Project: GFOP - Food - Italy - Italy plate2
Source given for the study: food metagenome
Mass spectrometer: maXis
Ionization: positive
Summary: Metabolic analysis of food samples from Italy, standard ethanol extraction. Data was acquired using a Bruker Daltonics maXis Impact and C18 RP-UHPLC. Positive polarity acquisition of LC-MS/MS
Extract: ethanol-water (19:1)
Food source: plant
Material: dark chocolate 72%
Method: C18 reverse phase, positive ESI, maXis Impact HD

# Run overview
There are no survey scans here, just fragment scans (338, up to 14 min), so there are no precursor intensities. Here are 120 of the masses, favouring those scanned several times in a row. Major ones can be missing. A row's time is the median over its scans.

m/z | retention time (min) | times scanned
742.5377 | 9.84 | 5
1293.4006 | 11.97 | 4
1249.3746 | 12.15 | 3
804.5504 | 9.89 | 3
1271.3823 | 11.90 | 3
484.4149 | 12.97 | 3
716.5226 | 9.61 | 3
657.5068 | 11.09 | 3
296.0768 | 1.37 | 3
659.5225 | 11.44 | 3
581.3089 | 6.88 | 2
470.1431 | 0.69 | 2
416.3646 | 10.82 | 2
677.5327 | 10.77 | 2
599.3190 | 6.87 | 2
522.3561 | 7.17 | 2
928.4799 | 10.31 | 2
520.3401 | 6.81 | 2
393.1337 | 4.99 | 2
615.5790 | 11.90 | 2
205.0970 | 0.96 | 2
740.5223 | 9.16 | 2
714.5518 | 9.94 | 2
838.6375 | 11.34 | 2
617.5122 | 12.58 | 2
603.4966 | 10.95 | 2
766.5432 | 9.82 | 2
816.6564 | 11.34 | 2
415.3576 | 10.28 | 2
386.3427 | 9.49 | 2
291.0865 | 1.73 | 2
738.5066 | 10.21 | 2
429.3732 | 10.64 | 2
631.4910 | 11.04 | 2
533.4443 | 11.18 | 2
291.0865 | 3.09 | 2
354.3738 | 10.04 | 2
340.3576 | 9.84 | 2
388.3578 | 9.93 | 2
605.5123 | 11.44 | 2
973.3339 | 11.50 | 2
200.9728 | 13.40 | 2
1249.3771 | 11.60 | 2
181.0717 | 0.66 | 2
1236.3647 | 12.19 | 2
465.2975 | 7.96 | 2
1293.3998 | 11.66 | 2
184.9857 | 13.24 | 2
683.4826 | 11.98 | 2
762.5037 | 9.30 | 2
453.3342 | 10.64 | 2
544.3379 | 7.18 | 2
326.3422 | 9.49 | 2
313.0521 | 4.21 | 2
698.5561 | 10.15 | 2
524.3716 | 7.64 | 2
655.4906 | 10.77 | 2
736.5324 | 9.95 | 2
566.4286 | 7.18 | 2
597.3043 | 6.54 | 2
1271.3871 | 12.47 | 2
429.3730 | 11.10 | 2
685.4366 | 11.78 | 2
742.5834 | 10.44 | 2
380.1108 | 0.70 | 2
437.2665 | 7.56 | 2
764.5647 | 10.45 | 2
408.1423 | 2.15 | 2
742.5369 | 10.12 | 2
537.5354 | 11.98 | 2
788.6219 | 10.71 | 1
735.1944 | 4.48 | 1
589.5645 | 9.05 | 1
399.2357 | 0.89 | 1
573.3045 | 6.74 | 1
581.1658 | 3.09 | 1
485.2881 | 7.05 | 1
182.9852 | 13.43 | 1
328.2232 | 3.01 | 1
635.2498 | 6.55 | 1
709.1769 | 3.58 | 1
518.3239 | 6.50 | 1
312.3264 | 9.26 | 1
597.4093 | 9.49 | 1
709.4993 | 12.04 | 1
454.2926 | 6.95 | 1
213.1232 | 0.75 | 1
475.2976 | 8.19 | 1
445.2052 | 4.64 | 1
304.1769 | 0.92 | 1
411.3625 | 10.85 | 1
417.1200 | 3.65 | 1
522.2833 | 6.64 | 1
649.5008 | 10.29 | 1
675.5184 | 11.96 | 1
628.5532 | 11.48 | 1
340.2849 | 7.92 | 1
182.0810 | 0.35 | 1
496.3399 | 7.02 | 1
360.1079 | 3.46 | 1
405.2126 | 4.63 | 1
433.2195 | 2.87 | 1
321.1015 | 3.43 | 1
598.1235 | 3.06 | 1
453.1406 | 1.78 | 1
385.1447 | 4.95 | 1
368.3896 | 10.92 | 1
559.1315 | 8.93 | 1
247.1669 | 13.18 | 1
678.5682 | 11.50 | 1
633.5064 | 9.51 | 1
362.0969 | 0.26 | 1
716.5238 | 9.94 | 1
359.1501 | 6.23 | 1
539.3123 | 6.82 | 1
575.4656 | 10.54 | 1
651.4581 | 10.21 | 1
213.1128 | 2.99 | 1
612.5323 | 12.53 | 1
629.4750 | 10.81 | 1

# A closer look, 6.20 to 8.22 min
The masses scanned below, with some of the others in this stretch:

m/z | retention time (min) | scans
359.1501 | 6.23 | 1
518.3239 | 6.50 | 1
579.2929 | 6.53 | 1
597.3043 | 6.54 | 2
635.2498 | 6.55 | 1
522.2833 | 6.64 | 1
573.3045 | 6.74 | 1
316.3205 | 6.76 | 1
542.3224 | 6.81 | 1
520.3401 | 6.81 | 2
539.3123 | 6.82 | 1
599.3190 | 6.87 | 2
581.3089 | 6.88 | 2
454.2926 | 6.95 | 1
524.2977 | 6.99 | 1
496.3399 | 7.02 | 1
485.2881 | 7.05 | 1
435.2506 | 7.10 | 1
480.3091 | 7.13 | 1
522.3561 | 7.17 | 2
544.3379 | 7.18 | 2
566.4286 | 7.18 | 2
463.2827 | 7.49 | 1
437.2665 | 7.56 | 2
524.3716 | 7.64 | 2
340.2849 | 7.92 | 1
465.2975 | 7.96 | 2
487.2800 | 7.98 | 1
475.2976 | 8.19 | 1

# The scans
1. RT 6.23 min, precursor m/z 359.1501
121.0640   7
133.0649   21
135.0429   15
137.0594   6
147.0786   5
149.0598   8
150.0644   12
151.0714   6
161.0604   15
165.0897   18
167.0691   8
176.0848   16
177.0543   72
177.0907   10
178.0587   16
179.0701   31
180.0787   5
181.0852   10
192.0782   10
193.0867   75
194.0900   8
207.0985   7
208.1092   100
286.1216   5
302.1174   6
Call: C20H23O6+; most likely C20H22O6 as [M+H]+. No structure assigned. Confidence 0.75.
Peak formulas, by exact mass:
- m/z 208.1092 C12H16O3+•
- m/z 181.0852 C10H13O3+
- m/z 179.0701 C10H11O3+
- m/z 177.0907 C11H13O2+
- m/z 177.0543 C10H9O3+
- m/z 167.0691 C9H11O3+
- m/z 161.0604 C10H9O2+
- m/z 149.0598 C9H9O2+
- m/z 137.0594 C8H9O2+
- m/z 133.0649 C9H9O+
- m/z 121.0640 C8H9O+
Possible structures for C20H22O6 [M+H]+ (probability):
- COc1cc(C2Oc3cc(C(C)=O)ccc3OC2C)cc(OC)c1OC (in silico): 0.15
- none of these: 0.85

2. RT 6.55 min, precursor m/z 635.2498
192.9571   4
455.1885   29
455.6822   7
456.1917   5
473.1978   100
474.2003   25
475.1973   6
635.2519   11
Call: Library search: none. Formula candidates: C30H44NaO11S+, score 0.38. Losses from the precursor: C6H10O5 to 473.1978.

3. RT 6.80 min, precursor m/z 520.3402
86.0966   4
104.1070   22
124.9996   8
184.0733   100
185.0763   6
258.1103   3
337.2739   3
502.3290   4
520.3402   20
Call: [M+H]+ of LPC 18:2, C26H50NO7P (rule-based lipid annotation). The chain is known only by its carbons and double bonds.
Peak formulas, by exact mass:
- m/z 520.3402 C26H51NO7P+ precursor
- m/z 184.0733 C5H15NO4P+
- m/z 124.9996 C2H6O4P+
- m/z 104.1070 C5H14NO+
- m/z 86.0966 C5H12N+

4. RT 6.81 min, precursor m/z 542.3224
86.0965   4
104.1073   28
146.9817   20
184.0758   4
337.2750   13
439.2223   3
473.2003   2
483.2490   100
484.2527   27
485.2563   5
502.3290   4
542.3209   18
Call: Comes out with scan 3, and together they fit one molecule, C26H50NO7P, as [M+H]+ there and [M+Na]+ here. So this ion is probably C26H50NNaO7P+.
Peak formulas, by exact mass:
- m/z 542.3209 C26H50NNaO7P+ precursor
- m/z 502.3290 C26H49NO6P+ loss of HNaO
- m/z 483.2490 C23H41NaO7P+ loss of C3H9N
- m/z 146.9817 C2H5NaO4P+
- m/z 104.1073 C5H14NO+

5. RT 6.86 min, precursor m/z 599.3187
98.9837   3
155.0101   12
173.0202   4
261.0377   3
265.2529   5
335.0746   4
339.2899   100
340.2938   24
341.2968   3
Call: C27H52O12P+; most likely C27H51O12P as [M+H]+. No structure assigned. Confidence 0.99.
Peak formulas, by exact mass:
- m/z 339.2899 C21H39O3+
- m/z 265.2529 C18H33O+
- m/z 155.0101 C3H8O5P+

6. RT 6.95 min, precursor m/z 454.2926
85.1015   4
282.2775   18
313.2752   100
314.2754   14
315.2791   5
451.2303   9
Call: LPE 16:0, C21H44NO7P, [M+H]+; lysophosphatidylethanolamine by its class-specific fragments.
Peak formulas, by exact mass:
- m/z 85.1015 C6H13+

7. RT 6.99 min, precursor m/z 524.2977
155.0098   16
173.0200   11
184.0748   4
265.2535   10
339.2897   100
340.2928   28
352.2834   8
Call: Ion formula C24H47NO9P+; adduct and structure open. Confidence 1.00.
Peak formulas, by exact mass:
- m/z 352.2834 C21H38NO3+
- m/z 339.2897 C21H39O3+
- m/z 184.0748 C12H10NO+
- m/z 173.0200 C3H10O6P+
- m/z 155.0098 C3H8O5P+

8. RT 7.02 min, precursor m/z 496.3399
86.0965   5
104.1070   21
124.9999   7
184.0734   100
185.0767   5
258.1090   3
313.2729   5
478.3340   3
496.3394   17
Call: Lipid: LPC 16:0 (C24H50NO7P, [M+H]+). Branching and the place of the chain on the backbone are not determined.
Peak formulas, by exact mass:
- m/z 496.3394 C24H51NO7P+ precursor
- m/z 313.2729 C19H37O3+
- m/z 184.0734 C5H15NO4P+
- m/z 124.9999 C2H6O4P+
- m/z 104.1070 C5H14NO+
- m/z 86.0965 C5H12N+

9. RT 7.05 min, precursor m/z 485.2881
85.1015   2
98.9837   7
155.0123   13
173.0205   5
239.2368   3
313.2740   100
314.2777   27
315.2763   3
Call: LPG 16:0, C22H45O9P, [M+H]+ (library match).
Peak formulas, by exact mass:
- m/z 313.2740 C19H37O3+
- m/z 239.2368 C16H31O+
- m/z 173.0205 C3H10O6P+

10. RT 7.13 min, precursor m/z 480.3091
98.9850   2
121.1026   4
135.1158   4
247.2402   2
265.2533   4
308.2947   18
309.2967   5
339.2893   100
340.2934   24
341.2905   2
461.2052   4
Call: [M+H]+ of LPE 18:1, C23H46NO7P (rule-based lipid annotation).
Peak formulas, by exact mass:
- m/z 339.2893 C21H39O3+
- m/z 308.2947 C20H38NO+
- m/z 135.1158 C10H15+

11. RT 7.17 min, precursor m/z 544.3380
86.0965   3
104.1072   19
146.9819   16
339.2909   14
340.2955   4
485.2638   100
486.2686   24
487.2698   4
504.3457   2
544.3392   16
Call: C26H52NNaO7P+; most likely C26H52NO7P as [M+Na]+. No structure assigned. Confidence 0.99. Class: Glycerophospholipids.
Peak formulas, by exact mass:
- m/z 485.2638 C23H43NaO7P+ loss of C3H9N
- m/z 339.2909 C24H37N+•
- m/z 146.9819 C2H5NaO4P+
- m/z 104.1072 C5H14NO+

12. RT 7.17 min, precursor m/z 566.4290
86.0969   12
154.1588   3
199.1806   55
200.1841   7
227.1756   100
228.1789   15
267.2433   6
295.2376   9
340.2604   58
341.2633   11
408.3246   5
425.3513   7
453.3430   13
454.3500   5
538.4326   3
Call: C30H56N5O5+; most likely C30H55N5O5 as [M+H]+. No structure assigned. Confidence 0.99.
Peak formulas, by exact mass:
- m/z 453.3430 C24H45N4O4+
- m/z 425.3513 C28H45N2O+
- m/z 408.3246 C28H42NO+
- m/z 295.2376 C17H31N2O2+
- m/z 267.2433 C16H31N2O+
- m/z 227.1756 C12H23N2O2+
- m/z 199.1806 C11H23N2O+
- m/z 86.0969 C5H12N+
Possible structures for C30H55N5O5 [M+H]+ (probability):
- CC(C)CC1NC(=O)C(CC(C)C)NC(=O)C(CC(C)C)NC(=O)C(CC(C)C)NC(=O)C(CC(C)C)NC1=O: 0.19
- Viscumamide, CCC(C)C1NC(=O)C(CC(C)C)NC(=O)C(C(C)CC)NC(=O)C(CC(C)C)NC(=O)C(CC(C)C)NC1=O: 0.13
- Clavatustide C, CCC(C)C1NC(=O)C(CC(C)C)NC(=O)C(CC(C)C)NC(=O)C(CC(C)C)NC(=O)C(C(C)CC)NC1=O: 0.07
- Cyclo-(L-Ile-Leu-Leu-Leu-Leu), CCC(C)C1NC(=O)C(CC(C)C)NC(=O)C(CC(C)C)NC(=O)C(CC(C)C)NC(=O)C(CC(C)C)NC1=O: 0.07
- none of these: 0.54

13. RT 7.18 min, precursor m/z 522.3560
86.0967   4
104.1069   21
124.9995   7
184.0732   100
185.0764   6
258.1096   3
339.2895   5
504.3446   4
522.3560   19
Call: Elutes with scan 11, and the two masses fit one molecule, C26H52NO7P, as [M+Na]+ there and [M+H]+ here. Lipid: LPC 18:1 (C26H52NO7P, [M+H]+). Double-bond position and branching are not determined.
Peak formulas, by exact mass:
- m/z 522.3560 C26H53NO7P+ precursor
- m/z 504.3446 C26H51NO6P+ loss of H2O
- m/z 339.2895 C21H39O3+
- m/z 184.0732 C5H15NO4P+
- m/z 124.9995 C2H6O4P+
- m/z 104.1069 C5H14NO+

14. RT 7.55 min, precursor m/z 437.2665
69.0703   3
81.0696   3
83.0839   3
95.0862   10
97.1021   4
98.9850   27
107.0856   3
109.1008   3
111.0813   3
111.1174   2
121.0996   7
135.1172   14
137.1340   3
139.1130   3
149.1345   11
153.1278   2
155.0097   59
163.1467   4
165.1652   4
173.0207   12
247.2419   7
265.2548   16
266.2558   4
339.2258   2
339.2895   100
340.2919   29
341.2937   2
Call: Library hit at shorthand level: LPA 18:1 | C21H41O7P | [M+H]+.
Peak formulas, by exact mass:
- m/z 339.2895 C21H39O3+ loss of H3PO4
- m/z 247.2419 C18H31+
- m/z 173.0207 C3H10O6P+
- m/z 155.0097 C3H8O5P+
- m/z 135.1172 C10H15+
- m/z 111.1174 C8H15+
- m/z 109.1008 C8H13+
- m/z 107.0856 C8H11+
- m/z 98.9850 H4O4P+
- m/z 95.0862 C7H11+
- m/z 81.0696 C6H9+

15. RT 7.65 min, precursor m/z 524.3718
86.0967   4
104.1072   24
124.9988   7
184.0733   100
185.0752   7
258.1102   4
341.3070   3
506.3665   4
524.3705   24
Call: Lipid: LPC 18:0 (C26H54NO7P, [M+H]+). The spectrum gives chain length, not branching or attachment site.
Peak formulas, by exact mass:
- m/z 524.3705 C26H55NO7P+ precursor
- m/z 184.0733 C5H15NO4P+
- m/z 124.9988 C2H6O4P+
- m/z 104.1072 C5H14NO+

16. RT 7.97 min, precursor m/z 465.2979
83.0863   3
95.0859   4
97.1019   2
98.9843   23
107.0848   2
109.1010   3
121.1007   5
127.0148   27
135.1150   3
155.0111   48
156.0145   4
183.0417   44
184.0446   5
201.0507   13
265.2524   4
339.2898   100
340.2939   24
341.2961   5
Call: C23H46O7P+; most likely C23H45O7P as [M+H]+. No structure assigned. Confidence 0.97.
Peak formulas, by exact mass:
- m/z 339.2898 C21H39O3+
- m/z 265.2524 C18H33O+
- m/z 183.0417 C5H12O5P+
- m/z 155.0111 C3H8O5P+
- m/z 127.0148 C2H8O4P+
- m/z 121.1007 C9H13+
- m/z 98.9843 H4O4P+
Possible structures for C23H45O7P [M+H]+ (probability):
- CCCCCCCCC=CCCCCCCCC(=O)OCC(O)COP(=O)(O)OCC: 0.48
- CCCCCCCCC=CCCCCCCCC(=O)OCC(O)COP(=O)(OC)OC: 0.19
- none of these: 0.33

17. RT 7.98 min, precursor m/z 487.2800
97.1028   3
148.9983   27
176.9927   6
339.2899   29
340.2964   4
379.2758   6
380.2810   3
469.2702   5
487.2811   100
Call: Comes out with scan 16, and together they fit one molecule, C23H45O7P, as [M+H]+ there and [M+Na]+ here. So this ion is probably C23H45NaO7P+.
Peak formulas, by exact mass:
- m/z 487.2811 C23H45NaO7P+ precursor
- m/z 469.2702 C23H43NaO6P+ loss of H2O
- m/z 339.2899 C21H39O3+
- m/z 176.9927 C3H7NaO5P+
Possible structures for C23H45O7P [M+Na]+ (probability):
- CCCCCCCCC=CCCCCCCCC(=O)OCC(O)COP(=O)(O)OCC: 0.45
- CCCCCCCCC=CCCCCCCCC(=O)OCC(O)COP(=O)(OC)OC: 0.25
- none of these: 0.30

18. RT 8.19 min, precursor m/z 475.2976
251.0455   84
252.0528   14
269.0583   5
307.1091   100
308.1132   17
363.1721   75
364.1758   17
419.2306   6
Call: C28H44O4P+; most likely C28H43O4P as [M+H]+. No structure assigned. Confidence 0.90.
Peak formulas, by exact mass:
- m/z 363.1721 C20H28O4P+
- m/z 307.1091 C16H20O4P+
- m/z 251.0455 C12H12O4P+

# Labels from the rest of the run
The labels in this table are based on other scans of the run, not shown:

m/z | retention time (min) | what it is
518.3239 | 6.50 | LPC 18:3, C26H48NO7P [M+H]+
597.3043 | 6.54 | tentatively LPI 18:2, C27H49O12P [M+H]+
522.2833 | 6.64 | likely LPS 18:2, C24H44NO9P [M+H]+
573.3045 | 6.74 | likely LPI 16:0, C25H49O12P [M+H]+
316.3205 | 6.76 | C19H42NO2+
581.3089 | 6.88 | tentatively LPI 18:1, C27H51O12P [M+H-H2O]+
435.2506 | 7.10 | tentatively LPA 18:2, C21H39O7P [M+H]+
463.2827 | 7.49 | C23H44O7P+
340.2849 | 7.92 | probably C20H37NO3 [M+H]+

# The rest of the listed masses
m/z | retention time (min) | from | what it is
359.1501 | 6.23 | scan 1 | probably C20H22O6 [M+H]+
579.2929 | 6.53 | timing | probably [M+H-H2O]+ of the molecule that gives 597.3043 (tentatively LPI 18:2)
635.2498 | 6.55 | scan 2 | unknown
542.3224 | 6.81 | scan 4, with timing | probably [M+Na]+ of the molecule that gives 520.3401 (LPC 18:2)
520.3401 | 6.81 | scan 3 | LPC 18:2, C26H50NO7P [M+H]+
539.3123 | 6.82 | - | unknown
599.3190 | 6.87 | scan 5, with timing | probably [M+H]+ of the molecule that gives 581.3089 (tentatively LPI 18:1)
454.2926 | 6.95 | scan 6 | LPE 16:0, C21H44NO7P [M+H]+
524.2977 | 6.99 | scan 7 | C24H47NO9P+
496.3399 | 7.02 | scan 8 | LPC 16:0, C24H50NO7P [M+H]+
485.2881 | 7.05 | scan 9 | putatively LPG 16:0, C22H45O9P [M+H]+
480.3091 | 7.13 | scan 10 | LPE 18:1, C23H46NO7P [M+H]+
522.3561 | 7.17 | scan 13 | LPC 18:1, C26H52NO7P [M+H]+
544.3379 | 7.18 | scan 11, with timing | probably [M+Na]+ of the molecule that gives 522.3561 (LPC 18:1)
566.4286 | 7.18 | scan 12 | probably C30H55N5O5 [M+H]+
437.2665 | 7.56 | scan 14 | putatively LPA 18:1, C21H41O7P [M+H]+
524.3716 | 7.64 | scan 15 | LPC 18:0, C26H54NO7P [M+H]+
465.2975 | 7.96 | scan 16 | probably C23H45O7P [M+H]+
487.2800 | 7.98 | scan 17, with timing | probably [M+Na]+ of the molecule that gives 465.2975 (C23H45O7P)
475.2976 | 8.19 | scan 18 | probably C28H43O4P [M+H]+

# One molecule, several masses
- At 6.54 min, 2 masses probably come from one molecule, tentatively LPI 18:2 (C27H49O12P): 597.3043 [M+H]+ and 579.2929 [M+H-H2O]+.
- At 6.81 min, 2 masses probably come from one molecule, LPC 18:2 (C26H50NO7P): 520.3401 [M+H]+ and 542.3224 [M+Na]+.
- At 6.88 min, 2 masses probably come from one molecule, tentatively LPI 18:1 (C27H51O12P): 581.3089 [M+H-H2O]+ and 599.3190 [M+H]+.
- At 7.17 min, 2 masses probably come from one molecule, LPC 18:1 (C26H52NO7P): 522.3561 [M+H]+ and 544.3379 [M+Na]+.
- At 7.96 min, 2 masses probably come from one molecule, C23H45O7P: 465.2975 [M+H]+ and 487.2800 [M+Na]+.